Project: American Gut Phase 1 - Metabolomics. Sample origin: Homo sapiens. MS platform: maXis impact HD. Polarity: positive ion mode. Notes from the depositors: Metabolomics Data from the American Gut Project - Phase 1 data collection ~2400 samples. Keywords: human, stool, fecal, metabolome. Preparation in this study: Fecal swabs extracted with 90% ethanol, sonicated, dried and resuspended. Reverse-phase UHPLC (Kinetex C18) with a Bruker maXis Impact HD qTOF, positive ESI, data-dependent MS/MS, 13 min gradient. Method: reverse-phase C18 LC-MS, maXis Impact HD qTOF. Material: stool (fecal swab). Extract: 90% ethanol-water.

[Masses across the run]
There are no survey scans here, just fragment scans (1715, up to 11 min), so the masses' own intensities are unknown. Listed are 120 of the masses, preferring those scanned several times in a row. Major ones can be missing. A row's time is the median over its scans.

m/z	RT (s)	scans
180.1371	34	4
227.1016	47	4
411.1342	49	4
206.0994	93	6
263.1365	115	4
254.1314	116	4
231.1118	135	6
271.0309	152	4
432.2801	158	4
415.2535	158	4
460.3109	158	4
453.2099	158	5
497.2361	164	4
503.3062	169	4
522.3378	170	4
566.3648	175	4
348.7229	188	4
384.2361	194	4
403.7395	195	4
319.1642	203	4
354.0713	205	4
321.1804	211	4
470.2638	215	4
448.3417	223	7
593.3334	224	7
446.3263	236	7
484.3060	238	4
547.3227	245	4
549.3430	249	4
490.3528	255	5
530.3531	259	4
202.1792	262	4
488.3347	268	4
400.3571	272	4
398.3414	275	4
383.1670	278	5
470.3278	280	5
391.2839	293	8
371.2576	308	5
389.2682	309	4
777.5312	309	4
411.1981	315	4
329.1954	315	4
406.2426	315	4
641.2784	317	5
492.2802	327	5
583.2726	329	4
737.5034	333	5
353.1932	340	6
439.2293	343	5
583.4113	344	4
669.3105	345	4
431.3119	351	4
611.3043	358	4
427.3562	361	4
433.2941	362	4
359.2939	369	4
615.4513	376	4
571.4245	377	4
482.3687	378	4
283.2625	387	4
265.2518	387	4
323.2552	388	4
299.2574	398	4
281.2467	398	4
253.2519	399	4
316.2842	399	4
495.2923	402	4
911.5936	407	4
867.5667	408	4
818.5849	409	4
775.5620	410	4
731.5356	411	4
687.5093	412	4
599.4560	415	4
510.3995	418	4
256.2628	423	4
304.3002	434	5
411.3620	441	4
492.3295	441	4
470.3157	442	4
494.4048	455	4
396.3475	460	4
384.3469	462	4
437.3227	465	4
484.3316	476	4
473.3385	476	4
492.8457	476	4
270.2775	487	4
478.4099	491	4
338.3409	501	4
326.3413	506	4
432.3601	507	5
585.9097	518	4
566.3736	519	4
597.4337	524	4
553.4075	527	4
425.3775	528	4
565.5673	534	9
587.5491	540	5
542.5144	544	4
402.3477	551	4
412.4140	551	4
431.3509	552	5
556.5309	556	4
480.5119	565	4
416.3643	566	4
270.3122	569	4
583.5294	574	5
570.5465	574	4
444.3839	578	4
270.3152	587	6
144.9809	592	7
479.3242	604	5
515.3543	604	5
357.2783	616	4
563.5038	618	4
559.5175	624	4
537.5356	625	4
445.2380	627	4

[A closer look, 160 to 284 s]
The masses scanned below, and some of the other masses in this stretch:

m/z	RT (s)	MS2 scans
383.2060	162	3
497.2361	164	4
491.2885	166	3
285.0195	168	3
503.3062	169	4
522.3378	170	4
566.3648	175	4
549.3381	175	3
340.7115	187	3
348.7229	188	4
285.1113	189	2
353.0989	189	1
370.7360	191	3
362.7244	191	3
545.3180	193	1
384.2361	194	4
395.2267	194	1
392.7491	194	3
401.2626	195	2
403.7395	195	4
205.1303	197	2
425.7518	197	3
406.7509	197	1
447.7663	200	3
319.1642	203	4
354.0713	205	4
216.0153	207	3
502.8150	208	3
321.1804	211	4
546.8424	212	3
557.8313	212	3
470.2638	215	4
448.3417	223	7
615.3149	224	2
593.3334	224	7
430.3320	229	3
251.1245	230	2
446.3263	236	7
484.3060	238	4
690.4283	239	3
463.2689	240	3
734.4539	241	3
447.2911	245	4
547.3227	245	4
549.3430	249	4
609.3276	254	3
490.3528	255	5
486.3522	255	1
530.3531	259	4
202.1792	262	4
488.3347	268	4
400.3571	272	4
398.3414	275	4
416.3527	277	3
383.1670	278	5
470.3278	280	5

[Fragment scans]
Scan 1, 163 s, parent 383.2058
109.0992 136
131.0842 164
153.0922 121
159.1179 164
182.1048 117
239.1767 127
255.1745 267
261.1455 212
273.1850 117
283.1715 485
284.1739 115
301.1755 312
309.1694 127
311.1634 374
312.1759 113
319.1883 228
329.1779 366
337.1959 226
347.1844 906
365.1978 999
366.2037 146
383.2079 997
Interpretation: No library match. No formula scored well. Mass differences fit CH2O2 + H2O to 319.1883. By mass alone: 131.0842 C10H11+.

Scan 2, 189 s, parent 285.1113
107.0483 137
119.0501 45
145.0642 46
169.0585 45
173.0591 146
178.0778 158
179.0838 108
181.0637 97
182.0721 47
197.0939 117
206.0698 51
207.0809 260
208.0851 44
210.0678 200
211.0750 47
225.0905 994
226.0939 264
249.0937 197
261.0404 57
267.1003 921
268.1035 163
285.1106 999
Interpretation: Likely formula C17H16O4 ([M+H]+, ion C17H17O4+).
Assigned peaks: m/z 285.1106 precursor; m/z 267.1003 C17H15O3+ (H2O lost); m/z 225.0905 C15H13O2+ (C2H4O2 lost); m/z 211.0750 C14H11O2+ (C3H6O2 lost); m/z 197.0939 C14H13O+ (C3H4O3 lost); m/z 181.0637 C13H9O+ (C4H8O3 lost); m/z 179.0838 C14H11+ (C3H6O4 lost); m/z 173.0591 C11H9O2+ (C6H8O2 lost); m/z 145.0642 C10H9O+ (C7H8O3 lost); m/z 107.0483 C7H7O+ (C10H10O3 lost)

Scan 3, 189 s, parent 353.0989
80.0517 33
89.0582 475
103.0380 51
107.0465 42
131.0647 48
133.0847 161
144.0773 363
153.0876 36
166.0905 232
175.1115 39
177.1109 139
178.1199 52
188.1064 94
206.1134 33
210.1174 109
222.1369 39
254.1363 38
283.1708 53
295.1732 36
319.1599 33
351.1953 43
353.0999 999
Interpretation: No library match. No formula scored well. By mass alone: 103.0380 C4H7O3+, 89.0582 C4H9O2+. Possible markers: 89.0582 (polyethylene glycol unit).

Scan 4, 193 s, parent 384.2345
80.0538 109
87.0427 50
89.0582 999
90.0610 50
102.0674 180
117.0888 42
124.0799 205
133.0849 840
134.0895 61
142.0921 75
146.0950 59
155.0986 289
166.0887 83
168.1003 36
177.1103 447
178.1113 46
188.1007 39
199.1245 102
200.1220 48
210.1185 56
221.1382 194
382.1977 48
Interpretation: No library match. No formula scored well. By mass alone: 146.0950 C10H12N+, 89.0582 C4H9O2+, 87.0427 C4H7O2+. Possible markers: 89.0582 (polyethylene glycol unit).

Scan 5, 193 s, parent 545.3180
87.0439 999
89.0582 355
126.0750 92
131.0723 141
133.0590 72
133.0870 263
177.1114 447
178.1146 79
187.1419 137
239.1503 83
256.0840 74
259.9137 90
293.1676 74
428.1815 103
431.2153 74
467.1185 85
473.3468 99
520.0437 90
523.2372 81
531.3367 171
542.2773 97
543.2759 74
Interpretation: Best ion formula, uncertain: C24H49O13+.
Assigned peaks: m/z 177.1114 C8H17O4+; m/z 89.0582 C4H9O2+; m/z 87.0439 C4H7O2+

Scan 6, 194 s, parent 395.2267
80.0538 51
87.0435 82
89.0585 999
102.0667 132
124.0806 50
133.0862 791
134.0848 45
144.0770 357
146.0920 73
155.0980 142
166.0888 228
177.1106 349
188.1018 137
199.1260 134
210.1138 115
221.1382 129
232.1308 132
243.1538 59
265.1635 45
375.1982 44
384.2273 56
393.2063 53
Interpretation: Reads as magnesium adduct ion (MgC18H33N3O5+).

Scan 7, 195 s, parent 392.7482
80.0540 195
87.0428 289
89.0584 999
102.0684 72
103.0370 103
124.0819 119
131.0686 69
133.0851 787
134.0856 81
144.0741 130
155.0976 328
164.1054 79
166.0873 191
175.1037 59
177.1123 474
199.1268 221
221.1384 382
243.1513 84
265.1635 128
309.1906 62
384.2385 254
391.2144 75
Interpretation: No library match. No formula scored well. By mass alone: 89.0584 C4H9O2+, 87.0428 C4H7O2+. Possible markers: 89.0584 (polyethylene glycol unit).

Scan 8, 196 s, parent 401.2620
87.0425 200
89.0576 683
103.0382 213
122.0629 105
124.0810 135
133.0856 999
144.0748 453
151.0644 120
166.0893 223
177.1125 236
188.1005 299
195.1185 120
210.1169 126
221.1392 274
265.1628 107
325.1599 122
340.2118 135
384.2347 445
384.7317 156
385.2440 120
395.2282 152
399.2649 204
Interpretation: Best ion formula, uncertain: C20H37N2O6+. A better scan would help confirm this.

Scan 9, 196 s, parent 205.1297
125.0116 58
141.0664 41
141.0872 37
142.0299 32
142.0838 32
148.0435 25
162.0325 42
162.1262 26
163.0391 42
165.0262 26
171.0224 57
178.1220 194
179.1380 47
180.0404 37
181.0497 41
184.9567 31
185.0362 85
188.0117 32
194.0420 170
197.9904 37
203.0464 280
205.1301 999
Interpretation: Best ion formula, uncertain: C10H18N2NaO+. A better scan would help confirm this.

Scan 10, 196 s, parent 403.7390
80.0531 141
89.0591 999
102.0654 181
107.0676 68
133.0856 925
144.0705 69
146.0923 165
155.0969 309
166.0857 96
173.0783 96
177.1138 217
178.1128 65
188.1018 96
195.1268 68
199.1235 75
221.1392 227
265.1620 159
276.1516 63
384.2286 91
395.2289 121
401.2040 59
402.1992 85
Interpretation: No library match. No formula scored well. By mass alone: 133.0856 C6H13O3+, 89.0591 C4H9O2+. Possible markers: 133.0856 (polyethylene glycol unit), 89.0591 (polyethylene glycol unit).

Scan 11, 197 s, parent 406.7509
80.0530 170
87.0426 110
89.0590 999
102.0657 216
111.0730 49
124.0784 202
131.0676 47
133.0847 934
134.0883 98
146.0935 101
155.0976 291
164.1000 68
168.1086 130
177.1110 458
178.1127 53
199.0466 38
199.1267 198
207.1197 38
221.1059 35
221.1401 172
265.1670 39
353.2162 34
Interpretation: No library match. No formula scored well. By mass alone: 89.0590 C4H9O2+, 87.0426 C4H7O2+. Possible markers: 89.0590 (polyethylene glycol unit).

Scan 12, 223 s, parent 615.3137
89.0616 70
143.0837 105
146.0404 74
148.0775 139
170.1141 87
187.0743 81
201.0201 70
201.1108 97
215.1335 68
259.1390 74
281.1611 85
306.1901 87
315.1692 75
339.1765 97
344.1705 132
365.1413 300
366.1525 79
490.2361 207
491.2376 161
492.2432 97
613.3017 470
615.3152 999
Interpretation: Likely formula C33H44N4O6 ([M+Na]+, ion C33H44N4NaO6+). Likely class: Tetrapyrroles and derivatives. This ion alone may not settle the call.
Assigned peaks: m/z 615.3152 precursor; m/z 344.1705 C20H23N3NaO+; m/z 187.0743 C12H11O2+; m/z 170.1141 C7H17NNaO2+; m/z 143.0837 C11H11+

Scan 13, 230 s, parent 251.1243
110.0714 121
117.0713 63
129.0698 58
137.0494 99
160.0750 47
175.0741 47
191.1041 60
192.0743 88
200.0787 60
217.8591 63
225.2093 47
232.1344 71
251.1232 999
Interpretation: Best ion formula, uncertain: C12H20NaO4+. This ion alone may not settle the call.

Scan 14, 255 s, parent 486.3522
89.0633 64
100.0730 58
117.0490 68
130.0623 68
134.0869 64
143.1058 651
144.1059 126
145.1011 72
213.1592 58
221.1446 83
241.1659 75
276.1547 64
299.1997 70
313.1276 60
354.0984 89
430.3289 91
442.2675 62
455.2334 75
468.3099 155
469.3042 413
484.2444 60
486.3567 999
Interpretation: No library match. No formula scored well. By mass alone: 145.1011 C11H13+.

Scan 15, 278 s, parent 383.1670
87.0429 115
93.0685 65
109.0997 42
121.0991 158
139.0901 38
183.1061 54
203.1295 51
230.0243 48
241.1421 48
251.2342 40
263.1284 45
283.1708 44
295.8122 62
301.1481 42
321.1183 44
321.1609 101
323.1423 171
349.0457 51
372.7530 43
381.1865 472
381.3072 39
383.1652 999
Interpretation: Best ion formula, uncertain: C17H28NaO8+. A better scan would help confirm this.

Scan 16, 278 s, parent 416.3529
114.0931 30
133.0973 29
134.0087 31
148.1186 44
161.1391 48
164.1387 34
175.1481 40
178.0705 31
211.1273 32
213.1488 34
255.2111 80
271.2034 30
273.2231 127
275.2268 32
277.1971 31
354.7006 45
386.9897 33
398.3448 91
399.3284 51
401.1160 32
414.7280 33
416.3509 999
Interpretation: Best ion formula, uncertain: C27H46NO2+.

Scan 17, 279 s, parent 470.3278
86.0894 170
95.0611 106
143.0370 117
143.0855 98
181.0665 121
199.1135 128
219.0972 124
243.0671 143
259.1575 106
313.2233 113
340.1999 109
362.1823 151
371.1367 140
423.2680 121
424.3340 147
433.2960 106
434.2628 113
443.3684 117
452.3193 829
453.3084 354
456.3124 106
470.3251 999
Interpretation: Best ion formula, uncertain: C29H44NO4+. A better scan would help confirm this.

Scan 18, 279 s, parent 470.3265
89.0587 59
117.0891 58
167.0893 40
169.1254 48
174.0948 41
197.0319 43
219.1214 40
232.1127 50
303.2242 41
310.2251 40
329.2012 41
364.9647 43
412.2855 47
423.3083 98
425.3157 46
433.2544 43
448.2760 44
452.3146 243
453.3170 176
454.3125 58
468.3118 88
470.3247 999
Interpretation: Best ion formula, uncertain: C29H44NO4+.

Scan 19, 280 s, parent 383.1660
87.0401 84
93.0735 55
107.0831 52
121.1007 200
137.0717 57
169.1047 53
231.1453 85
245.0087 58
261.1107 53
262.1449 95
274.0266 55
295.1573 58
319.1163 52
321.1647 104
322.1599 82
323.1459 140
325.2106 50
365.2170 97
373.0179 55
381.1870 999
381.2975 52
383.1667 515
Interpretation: Best ion formula, uncertain: C17H28NaO8+. A better scan would help confirm this.

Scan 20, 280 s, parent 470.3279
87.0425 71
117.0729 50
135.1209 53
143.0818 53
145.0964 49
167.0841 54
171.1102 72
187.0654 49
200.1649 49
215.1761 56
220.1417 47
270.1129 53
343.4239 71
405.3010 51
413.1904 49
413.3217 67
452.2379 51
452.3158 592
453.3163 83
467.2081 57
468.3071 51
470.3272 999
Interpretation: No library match. No formula scored well. Mass differences fit H2O to 452.3158. By mass alone: 87.0425 C4H7O2+.

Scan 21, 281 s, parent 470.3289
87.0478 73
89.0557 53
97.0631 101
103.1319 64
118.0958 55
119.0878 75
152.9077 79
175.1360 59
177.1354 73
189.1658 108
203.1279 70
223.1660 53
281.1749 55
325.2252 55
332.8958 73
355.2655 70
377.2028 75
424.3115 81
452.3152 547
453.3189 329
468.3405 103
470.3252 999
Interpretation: Best ion formula, uncertain: C29H44NO4+. A better scan would help confirm this.
Assigned peaks: m/z 470.3252 precursor; m/z 453.3189 C29H43NO3+•; m/z 452.3152 C29H42NO3+ (H2O lost); m/z 281.1749 C19H23NO+•; m/z 203.1279 C13H17NO+•

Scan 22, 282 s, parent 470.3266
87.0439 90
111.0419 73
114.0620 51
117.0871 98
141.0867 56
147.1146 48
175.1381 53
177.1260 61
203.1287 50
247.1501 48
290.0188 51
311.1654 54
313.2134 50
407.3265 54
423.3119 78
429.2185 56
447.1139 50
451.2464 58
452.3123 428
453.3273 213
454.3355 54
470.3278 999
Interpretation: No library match. No formula scored well. Mass differences fit H2O to 452.3123. By mass alone: 87.0439 C4H7O2+.

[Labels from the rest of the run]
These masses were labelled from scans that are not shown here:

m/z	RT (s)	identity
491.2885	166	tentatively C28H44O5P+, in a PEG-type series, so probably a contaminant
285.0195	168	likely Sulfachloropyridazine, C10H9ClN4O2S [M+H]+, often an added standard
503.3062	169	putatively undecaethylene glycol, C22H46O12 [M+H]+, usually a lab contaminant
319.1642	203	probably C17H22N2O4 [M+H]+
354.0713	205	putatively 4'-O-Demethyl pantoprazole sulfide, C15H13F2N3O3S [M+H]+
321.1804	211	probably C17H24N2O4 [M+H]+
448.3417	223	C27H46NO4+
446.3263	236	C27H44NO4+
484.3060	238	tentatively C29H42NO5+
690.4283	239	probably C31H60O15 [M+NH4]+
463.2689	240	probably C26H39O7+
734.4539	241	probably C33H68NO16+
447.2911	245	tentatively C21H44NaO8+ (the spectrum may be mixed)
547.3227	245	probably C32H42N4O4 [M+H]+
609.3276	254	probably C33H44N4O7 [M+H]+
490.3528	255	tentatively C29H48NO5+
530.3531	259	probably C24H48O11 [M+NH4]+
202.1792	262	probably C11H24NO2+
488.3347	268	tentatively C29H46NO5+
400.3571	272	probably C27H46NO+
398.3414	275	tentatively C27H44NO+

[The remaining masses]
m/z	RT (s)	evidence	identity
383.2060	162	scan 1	unassigned
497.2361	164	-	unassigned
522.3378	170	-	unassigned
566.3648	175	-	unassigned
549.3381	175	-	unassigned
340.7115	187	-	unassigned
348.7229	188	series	likely a PEG-type polymer or detergent, in a series with steps of C2H4O
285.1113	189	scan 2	probably C17H16O4 [M+H]+
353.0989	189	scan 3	unassigned
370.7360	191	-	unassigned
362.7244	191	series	likely a PEG-type polymer or detergent, in a series with steps of C2H4O
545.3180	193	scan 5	tentatively C24H49O13+
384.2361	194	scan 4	unassigned
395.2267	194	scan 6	probably a magnesium adduct ion
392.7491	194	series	likely a PEG-type polymer or detergent, in a series with steps of C2H4O
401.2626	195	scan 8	tentatively C20H37N2O6+
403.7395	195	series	likely a PEG-type polymer or detergent, in a series with steps of C2H4O
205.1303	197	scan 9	tentatively C10H18N2NaO+
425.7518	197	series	likely a PEG-type polymer or detergent, in a series with steps of C2H4O
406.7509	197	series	likely a PEG-type polymer or detergent, in a series with steps of C2H4O
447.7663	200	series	likely a PEG-type polymer or detergent, in a series with steps of C2H4O
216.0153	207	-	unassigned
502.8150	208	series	likely a PEG-type polymer or detergent, in a series with steps of C2H4O
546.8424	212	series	likely a PEG-type polymer or detergent, in a series with steps of C2H4O
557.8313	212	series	likely a PEG-type polymer or detergent, in a series with steps of C2H4O
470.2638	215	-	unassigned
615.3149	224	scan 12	probably C33H44N4O6 [M+Na]+
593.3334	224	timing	probably [M+H]+ of the molecule that gives 615.3149 (C33H44N4O6)
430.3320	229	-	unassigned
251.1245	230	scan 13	tentatively C12H20NaO4+
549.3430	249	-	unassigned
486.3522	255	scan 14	unassigned
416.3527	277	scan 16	tentatively C27H46NO2+
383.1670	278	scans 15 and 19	tentatively C17H28NaO8+
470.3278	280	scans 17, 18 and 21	tentatively C29H44NO4+

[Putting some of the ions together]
- At 224 s, 2 masses probably come from one molecule, C33H44N4O6: 615.3149 [M+Na]+ and 593.3334 [M+H]+.